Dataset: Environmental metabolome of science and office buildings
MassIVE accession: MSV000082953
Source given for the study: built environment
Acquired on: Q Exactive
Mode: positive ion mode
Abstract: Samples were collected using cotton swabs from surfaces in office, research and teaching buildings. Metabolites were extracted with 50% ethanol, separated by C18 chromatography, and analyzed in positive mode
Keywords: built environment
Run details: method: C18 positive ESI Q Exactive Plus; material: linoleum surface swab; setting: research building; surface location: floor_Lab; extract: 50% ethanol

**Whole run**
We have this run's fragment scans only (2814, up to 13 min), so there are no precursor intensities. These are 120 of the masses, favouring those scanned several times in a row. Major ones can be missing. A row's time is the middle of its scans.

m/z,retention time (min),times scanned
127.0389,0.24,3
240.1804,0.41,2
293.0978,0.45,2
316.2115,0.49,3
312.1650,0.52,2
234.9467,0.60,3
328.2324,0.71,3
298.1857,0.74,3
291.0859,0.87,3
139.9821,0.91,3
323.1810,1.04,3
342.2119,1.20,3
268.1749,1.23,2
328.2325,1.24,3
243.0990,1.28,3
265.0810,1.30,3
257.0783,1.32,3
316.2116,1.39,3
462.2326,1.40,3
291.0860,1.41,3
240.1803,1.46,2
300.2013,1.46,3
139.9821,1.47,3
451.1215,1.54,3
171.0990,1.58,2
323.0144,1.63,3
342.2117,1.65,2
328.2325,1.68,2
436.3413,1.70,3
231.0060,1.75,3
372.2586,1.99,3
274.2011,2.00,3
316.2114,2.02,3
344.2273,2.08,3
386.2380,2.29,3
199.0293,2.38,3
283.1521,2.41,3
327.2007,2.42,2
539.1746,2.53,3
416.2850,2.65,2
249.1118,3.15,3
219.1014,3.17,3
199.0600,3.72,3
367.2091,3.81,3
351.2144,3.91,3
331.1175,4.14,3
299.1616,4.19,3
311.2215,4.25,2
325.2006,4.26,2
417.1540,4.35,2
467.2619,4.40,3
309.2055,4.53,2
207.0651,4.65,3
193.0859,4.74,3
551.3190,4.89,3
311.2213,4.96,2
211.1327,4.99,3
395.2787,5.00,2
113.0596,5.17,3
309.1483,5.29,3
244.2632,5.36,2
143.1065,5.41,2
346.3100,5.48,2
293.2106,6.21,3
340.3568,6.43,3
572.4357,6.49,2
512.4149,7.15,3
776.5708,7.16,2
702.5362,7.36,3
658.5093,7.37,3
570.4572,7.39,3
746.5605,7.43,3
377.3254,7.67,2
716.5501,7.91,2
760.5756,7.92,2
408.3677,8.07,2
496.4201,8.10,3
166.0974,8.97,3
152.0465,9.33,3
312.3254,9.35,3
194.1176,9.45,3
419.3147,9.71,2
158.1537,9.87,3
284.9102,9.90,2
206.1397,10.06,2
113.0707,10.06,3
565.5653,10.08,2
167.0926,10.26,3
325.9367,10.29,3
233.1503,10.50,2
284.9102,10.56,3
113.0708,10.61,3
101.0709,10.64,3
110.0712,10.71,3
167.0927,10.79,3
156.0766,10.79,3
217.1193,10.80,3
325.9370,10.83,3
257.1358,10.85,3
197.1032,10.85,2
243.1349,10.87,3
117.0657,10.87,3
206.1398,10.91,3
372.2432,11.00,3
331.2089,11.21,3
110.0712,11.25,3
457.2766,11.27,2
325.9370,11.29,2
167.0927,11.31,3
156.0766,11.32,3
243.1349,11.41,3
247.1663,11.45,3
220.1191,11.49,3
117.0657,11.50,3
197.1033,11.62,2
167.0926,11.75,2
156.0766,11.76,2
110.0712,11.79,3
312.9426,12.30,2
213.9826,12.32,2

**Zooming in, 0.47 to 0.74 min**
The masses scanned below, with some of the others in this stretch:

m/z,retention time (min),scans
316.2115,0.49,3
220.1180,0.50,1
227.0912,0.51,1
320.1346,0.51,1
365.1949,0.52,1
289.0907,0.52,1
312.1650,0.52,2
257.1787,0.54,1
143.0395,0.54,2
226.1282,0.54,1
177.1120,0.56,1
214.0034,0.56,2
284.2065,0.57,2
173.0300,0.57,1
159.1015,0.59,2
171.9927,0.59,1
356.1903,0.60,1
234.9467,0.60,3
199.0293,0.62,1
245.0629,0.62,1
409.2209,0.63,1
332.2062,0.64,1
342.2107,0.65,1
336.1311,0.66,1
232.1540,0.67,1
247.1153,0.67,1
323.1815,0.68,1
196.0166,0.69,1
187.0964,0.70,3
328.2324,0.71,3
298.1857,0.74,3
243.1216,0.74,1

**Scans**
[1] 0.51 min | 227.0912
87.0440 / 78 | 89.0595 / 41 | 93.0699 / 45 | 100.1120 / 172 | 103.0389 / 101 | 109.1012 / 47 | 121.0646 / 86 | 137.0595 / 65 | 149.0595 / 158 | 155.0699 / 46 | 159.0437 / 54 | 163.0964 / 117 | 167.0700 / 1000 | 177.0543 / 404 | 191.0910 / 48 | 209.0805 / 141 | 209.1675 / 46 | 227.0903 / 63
Ion C11H15O5+, likely [M+H]+ of C11H14O5; structure open. (p = 0.97).
Fragment ions:
m/z 227.0903 C11H15O5+ precursor
m/z 209.0805 C11H13O4+ (H2O lost)
m/z 177.0543 C10H9O3+
m/z 167.0700 C9H11O3+ (C2H4O2 lost)
m/z 159.0437 C10H7O2+
m/z 155.0699 C8H11O3+ (C3H4O2 lost)
m/z 149.0595 C9H9O2+ (C2H6O3 lost)
m/z 137.0595 C8H9O2+ (C3H6O3 lost)
m/z 121.0646 C8H9O+ (C3H6O4 lost)
m/z 109.1012 C8H13+ (C3H2O5 lost)
m/z 103.0389 C4H7O3+ (C7H8O2 lost)
m/z 93.0699 C7H9+ (C4H6O5 lost)
m/z 89.0595 C4H9O2+ (C7H6O3 lost)
m/z 87.0440 C4H7O2+ (C7H8O3 lost)

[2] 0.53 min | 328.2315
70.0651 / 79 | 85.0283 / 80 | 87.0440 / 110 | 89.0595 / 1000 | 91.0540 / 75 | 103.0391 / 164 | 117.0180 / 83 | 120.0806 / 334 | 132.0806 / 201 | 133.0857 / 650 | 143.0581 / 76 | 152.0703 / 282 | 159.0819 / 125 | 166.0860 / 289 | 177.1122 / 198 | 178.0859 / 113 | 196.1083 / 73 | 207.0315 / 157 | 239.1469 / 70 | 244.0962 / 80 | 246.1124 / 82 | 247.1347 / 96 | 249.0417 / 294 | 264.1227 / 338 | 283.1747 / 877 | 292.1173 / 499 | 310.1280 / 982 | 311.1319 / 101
The ion is C14H34NO7+. (p = 0.92). Likely class: Organooxygen compounds.
Fragment ions:
m/z 283.1747 C12H27O7+ (C2H7N lost)
m/z 177.1122 C8H17O4+
m/z 166.0860 C9H12NO2+
m/z 152.0703 C8H10NO2+
m/z 133.0857 C6H13O3+
m/z 117.0180 C4H5O4+
m/z 103.0391 C4H7O3+
m/z 91.0540 C7H7+
m/z 89.0595 C4H9O2+
m/z 87.0440 C4H7O2+
m/z 85.0283 C4H5O2+

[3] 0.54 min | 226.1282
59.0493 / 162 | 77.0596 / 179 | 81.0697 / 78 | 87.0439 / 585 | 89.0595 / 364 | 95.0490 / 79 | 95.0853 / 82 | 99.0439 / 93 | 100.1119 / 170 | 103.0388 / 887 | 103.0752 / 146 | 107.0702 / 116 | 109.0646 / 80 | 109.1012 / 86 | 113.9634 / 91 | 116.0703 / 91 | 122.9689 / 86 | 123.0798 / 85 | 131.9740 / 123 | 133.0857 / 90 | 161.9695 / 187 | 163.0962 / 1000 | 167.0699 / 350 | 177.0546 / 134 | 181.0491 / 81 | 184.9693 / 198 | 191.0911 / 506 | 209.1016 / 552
Ion C8H20NO6+, likely [M+NH4]+ of C8H16O6; structure open. (p = 0.98).
Fragment ions:
m/z 209.1016 C8H17O6+ (NH3 lost)
m/z 191.0911 C8H15O5+ (H2O + NH3 lost)
m/z 163.0962 C7H15O4+ (CH5NO2 lost)
m/z 133.0857 C6H13O3+ (C2H7NO3 lost)
m/z 109.0646 C7H9O+
m/z 107.0702 C4H11O3+ (C4H9NO3 lost)
m/z 103.0752 C5H11O2+ (C3H9NO4 lost)
m/z 103.0388 C4H7O3+
m/z 99.0439 C5H7O2+
m/z 95.0853 C7H11+
m/z 95.0490 C6H7O+
m/z 89.0595 C4H9O2+ (C4H11NO4 lost)
m/z 87.0439 C4H7O2+
m/z 81.0697 C6H9+
m/z 77.0596 C3H9O2+ (C5H11NO4 lost)
m/z 59.0493 C3H7O+ (C5H13NO5 lost)

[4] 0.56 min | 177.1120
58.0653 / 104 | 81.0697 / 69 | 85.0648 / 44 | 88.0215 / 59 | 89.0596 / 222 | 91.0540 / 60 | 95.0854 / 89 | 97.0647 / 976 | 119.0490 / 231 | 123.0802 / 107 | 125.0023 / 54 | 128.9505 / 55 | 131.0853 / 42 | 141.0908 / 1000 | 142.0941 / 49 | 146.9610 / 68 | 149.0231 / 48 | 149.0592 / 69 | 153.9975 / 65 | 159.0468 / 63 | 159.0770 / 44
Ion C8H17O4+, likely [M+H]+ of C8H16O4; structure open. (p = 0.93).
Fragment ions:
m/z 141.0908 C8H13O2+ (2 H2O lost)
m/z 123.0802 C8H11O+ (3 H2O lost)
m/z 97.0647 C6H9O+
m/z 95.0854 C7H11+
m/z 91.0540 C7H7+
m/z 89.0596 C4H9O2+ (C4H8O2 lost)
m/z 85.0648 C5H9O+ (C3H8O3 lost)
m/z 81.0697 C6H9+
Chance of each structure for C8H16O4 [M+H]+:
18% CC(O)C1(O)CCC(O)OC1C (in silico)
4% 2,3-Dihydropyrenophorolic acid, CC(O)CCC(O)CCC(=O)O
78% not listed

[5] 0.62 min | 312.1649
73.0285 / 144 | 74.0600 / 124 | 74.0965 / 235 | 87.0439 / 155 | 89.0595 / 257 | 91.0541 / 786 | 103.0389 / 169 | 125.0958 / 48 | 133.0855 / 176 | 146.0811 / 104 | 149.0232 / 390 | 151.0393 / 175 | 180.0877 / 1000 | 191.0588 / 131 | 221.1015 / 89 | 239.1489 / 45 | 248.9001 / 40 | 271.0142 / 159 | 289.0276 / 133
Best ion formula, uncertain: C12H26NO8+. A better scan would help confirm this. (p = 0.81).
Fragment ions:
m/z 239.1489 C10H23O6+ (C2H3NO2 lost)
m/z 221.1015 C9H17O6+ (C3H9NO2 lost)
m/z 151.0393 C8H7O3+
m/z 149.0232 C8H5O3+
m/z 146.0811 C6H12NO3+ (C6H14O5 lost)
m/z 133.0855 C6H13O3+ (C6H13NO5 lost)
m/z 125.0958 C8H13O+
m/z 103.0389 C4H7O3+
m/z 91.0541 C7H7+
m/z 89.0595 C4H9O2+
m/z 87.0439 C4H7O2+
m/z 74.0965 C4H12N+
m/z 74.0600 C3H8NO+
m/z 73.0285 C3H5O2+

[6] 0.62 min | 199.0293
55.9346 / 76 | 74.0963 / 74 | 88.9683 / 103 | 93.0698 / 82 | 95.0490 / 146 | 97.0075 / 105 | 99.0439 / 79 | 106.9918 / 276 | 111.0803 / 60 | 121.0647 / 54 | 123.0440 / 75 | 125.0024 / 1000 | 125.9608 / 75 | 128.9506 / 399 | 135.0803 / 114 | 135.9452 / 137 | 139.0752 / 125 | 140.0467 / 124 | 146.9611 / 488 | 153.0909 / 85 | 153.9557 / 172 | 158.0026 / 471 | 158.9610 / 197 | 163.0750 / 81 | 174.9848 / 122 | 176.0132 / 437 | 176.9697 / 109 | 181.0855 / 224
Fragments with one fitting formula: 123.0440 C7H7O2+, 121.0647 C8H9O+.

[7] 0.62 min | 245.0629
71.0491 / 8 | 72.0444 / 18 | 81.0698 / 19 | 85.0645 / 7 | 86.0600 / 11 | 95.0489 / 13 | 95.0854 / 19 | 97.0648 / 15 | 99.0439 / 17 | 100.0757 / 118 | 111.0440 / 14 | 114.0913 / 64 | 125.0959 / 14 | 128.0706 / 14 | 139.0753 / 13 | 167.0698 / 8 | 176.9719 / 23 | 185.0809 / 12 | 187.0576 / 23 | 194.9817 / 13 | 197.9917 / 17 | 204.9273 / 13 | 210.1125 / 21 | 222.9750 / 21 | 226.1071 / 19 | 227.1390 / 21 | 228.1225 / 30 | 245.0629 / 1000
Best ion formula, uncertain: C8H14NaO7+. This ion alone may not settle the call.

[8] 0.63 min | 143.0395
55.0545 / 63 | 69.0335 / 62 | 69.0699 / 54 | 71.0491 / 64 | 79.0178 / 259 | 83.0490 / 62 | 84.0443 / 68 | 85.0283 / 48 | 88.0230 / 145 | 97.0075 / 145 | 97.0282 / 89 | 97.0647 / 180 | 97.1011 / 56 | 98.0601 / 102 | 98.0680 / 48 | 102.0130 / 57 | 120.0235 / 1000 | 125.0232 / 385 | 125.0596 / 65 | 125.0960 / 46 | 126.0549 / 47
Fragments with one fitting formula: 98.0601 C5H8NO+, 97.0647 C6H9O+, 84.0443 C4H6NO+, 83.0490 C5H7O+, 71.0491 C4H7O+, 69.0699 C5H9+, 69.0335 C4H5O+.

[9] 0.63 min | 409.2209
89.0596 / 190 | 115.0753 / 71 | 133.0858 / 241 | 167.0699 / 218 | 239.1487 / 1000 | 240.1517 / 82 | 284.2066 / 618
Fragments with one fitting formula: 133.0858 C6H13O3+, 115.0753 C6H11O2+, 89.0596 C4H9O2+.

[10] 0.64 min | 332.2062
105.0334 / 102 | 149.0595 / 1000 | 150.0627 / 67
Ion C16H30NO6+, likely [M+NH4]+ of C16H26O6; structure open. A better scan would help confirm this. (p = 0.72).
Fragment ions:
m/z 149.0595 C9H9O2+
m/z 105.0334 C7H5O+

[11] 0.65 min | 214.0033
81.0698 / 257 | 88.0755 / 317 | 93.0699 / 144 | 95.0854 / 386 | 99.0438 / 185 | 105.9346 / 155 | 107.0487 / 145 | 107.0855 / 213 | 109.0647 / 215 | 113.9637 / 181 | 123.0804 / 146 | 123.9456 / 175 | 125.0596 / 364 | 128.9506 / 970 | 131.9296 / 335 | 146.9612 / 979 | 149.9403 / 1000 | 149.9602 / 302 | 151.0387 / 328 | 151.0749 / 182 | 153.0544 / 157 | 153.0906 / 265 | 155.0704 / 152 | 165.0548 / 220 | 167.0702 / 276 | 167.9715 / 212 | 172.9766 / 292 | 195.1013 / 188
Probably not a sample metabolite as such: iron adduct ion, FeC6H10N2O3+. (p = 0.76)

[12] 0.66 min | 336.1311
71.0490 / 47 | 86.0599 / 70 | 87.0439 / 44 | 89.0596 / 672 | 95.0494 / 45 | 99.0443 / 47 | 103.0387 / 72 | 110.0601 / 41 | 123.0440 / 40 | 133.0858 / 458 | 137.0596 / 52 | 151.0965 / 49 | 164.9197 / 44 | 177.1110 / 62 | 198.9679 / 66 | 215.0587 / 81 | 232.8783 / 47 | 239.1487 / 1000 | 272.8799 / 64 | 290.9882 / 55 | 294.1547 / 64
[M+NH4]+ of C10H22O9S; best candidate, uncertain: O=S(=O)(O)OCCOCCOCCOCCOCCO. (p = 0.66).
Fragment ions:
m/z 239.1487 C10H23O6+ (H3NO3S lost)
m/z 215.0587 C6H15O6S+ (C4H11NO3 lost)
m/z 177.1110 C8H17O4+
m/z 151.0965 C6H15O4+ (C4H11NO5S lost)
m/z 137.0596 C8H9O2+
m/z 133.0858 C6H13O3+
m/z 123.0440 C7H7O2+
m/z 103.0387 C4H7O3+
m/z 99.0443 C5H7O2+
m/z 95.0494 C6H7O+
m/z 89.0596 C4H9O2+
m/z 87.0439 C4H7O2+
m/z 71.0490 C4H7O+
Chance of each structure for C10H22O9S [M+NH4]+:
66% O=S(=O)(O)OCCOCCOCCOCCOCCO
34% not listed

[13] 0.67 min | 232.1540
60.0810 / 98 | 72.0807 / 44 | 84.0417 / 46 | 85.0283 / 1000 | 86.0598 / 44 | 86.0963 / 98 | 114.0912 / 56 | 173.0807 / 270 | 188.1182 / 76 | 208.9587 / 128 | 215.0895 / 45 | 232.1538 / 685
Lipid: CAR 4:0 (C11H21NO4, [M+H]+).
Fragment ions:
m/z 232.1538 C11H22NO4+ precursor
m/z 173.0807 C8H13O4+ (C3H9N lost)
m/z 114.0912 C6H12NO+ (C5H10O3 lost)
m/z 86.0963 C5H12N+ (C6H10O4 lost)
m/z 86.0598 C4H8NO+ (C7H14O3 lost)
m/z 85.0283 C4H5O2+ (C7H17NO2 lost)
m/z 72.0807 C4H10N+ (C7H12O4 lost)
m/z 60.0810 C3H10N+ (C8H12O4 lost)

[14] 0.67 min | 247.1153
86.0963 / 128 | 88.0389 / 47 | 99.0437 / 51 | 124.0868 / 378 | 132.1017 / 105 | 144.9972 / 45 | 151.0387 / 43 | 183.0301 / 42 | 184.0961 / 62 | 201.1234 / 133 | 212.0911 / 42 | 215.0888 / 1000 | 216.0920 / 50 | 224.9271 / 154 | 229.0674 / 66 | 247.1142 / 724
Mass differences fit CH4O to 215.0888. Fragments with one fitting formula: 124.0868 C6H10N3+, 86.0963 C5H12N+.

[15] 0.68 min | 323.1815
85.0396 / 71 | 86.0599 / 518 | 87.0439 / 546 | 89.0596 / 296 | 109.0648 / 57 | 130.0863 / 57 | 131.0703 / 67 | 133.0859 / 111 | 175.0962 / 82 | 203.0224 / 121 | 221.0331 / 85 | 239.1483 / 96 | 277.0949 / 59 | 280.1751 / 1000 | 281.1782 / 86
Mass differences fit HNCO to 280.1751. Fragments with one fitting formula: 133.0859 C6H13O3+, 131.0703 C6H11O3+, 130.0863 C6H12NO2+, 109.0648 C7H9O+, 89.0596 C4H9O2+, 87.0439 C4H7O2+, 86.0599 C4H8NO+, 85.0396 C3H5N2O+. Candidate ion formulas, none certain: C13H27N2O7+ 0.11.

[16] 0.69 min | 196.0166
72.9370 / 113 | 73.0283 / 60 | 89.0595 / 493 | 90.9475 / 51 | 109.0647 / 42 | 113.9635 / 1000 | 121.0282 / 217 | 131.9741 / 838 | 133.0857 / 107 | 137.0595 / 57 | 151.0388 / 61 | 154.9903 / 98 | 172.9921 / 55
Reads as metal adduct ion. (p = 0.68)

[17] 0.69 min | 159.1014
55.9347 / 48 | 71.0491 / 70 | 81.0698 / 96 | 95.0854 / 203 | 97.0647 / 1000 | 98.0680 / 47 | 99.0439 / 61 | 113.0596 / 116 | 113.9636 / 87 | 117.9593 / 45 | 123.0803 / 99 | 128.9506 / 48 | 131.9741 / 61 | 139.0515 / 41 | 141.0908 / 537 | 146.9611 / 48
Appears at about the same time as scan 4, and the two masses fit one molecule, C8H16O4, as [M+H]+ there and [M+H-H2O]+ here. So this ion is probably C8H15O3+.
Fragment ions:
m/z 141.0908 C8H13O2+ (H2O lost)
m/z 123.0803 C8H11O+ (2 H2O lost)
m/z 113.0596 C6H9O2+ (C2H6O lost)
m/z 99.0439 C5H7O2+ (C3H8O lost)
m/z 97.0647 C6H9O+ (C2H6O2 lost)
m/z 95.0854 C7H11+ (CH2O2 + H2O lost)
m/z 81.0698 C6H9+ (C2H6O3 lost)
m/z 71.0491 C4H7O+ (C4H8O2 lost)

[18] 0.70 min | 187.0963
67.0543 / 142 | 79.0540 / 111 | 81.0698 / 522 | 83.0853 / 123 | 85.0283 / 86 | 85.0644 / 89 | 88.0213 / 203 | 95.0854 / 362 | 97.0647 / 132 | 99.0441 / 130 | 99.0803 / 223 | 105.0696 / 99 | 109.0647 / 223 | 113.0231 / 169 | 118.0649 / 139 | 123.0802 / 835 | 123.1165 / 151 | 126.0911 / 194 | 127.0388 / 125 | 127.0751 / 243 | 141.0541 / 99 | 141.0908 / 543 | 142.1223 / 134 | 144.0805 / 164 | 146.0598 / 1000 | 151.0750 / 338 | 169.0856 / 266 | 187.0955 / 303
Ion C9H15O4+, likely [M+H]+ of C9H14O4; structure open. (p = 0.86).
Fragment ions:
m/z 187.0955 C9H15O4+ precursor
m/z 169.0856 C9H13O3+ (H2O lost)
m/z 151.0750 C9H11O2+ (2 H2O lost)
m/z 141.0908 C8H13O2+ (CH2O2 lost)
m/z 141.0541 C7H9O3+ (C2H6O lost)
m/z 127.0751 C7H11O2+ (C2H4O2 lost)
m/z 127.0388 C6H7O3+ (C3H8O lost)
m/z 123.0802 C8H11O+ (CH2O2 + H2O lost)
m/z 113.0231 C5H5O3+ (C4H10O lost)
m/z 109.0647 C7H9O+ (C2H6O3 lost)
m/z 105.0696 C8H9+
m/z 99.0803 C6H11O+ (C3H4O3 lost)
m/z 99.0441 C5H7O2+ (C4H8O2 lost)
m/z 97.0647 C6H9O+ (C3H6O3 lost)
m/z 95.0854 C7H11+ (C2H4O4 lost)
m/z 85.0644 C5H9O+ (C4H6O3 lost)
m/z 85.0283 C4H5O2+ (C5H10O2 lost)
m/z 83.0853 C6H11+ (C3H4O4 lost)
m/z 81.0698 C6H9+ (C3H6O4 lost)
m/z 79.0540 C6H7+ (C3H8O4 lost)
m/z 67.0543 C5H7+ (C4H8O4 lost)

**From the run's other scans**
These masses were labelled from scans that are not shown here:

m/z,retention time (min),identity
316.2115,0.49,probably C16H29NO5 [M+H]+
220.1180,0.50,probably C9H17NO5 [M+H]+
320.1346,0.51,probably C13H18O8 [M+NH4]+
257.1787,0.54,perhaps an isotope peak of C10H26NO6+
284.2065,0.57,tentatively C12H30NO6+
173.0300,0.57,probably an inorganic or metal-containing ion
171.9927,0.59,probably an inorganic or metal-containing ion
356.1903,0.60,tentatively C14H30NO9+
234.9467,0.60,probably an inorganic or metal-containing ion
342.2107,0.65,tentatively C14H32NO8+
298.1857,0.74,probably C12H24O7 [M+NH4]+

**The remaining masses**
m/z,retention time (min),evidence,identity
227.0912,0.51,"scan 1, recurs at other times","probably C11H14O5 [M+H]+ (perhaps background, or a peak's tail)"
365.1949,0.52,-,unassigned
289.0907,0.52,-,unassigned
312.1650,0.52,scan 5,tentatively C12H26NO8+
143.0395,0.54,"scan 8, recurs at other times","unassigned (perhaps background, or a peak's tail)"
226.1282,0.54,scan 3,probably C8H16O6 [M+NH4]+
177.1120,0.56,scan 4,probably C8H16O4 [M+H]+
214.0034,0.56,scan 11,probably an iron adduct ion
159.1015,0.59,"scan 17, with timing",probably [M+H-H2O]+ of the molecule that gives 177.1120 (C8H16O4)
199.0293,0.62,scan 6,unassigned
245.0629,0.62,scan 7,tentatively C8H14NaO7+
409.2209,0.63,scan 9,unassigned
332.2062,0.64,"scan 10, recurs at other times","probably C16H26O6 [M+NH4]+ (perhaps background, or a peak's tail)"
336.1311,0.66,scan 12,"tentatively O=S(=O)(O)OCCOCCOCCOCCOCCO, C10H22O9S [M+NH4]+, usually a lab contaminant"
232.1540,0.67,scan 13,"CAR 4:0, C11H21NO4 [M+H]+"
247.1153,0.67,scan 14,unassigned
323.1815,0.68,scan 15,unassigned
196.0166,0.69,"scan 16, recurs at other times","probably a metal adduct ion (perhaps background, or a peak's tail)"
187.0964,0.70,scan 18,probably C9H14O4 [M+H]+
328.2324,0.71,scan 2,C14H34NO7+
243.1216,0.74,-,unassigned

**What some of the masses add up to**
- At 0.56 min, 2 masses probably come from one molecule, C8H16O4: 177.1120 [M+H]+ and 159.1015 [M+H-H2O]+.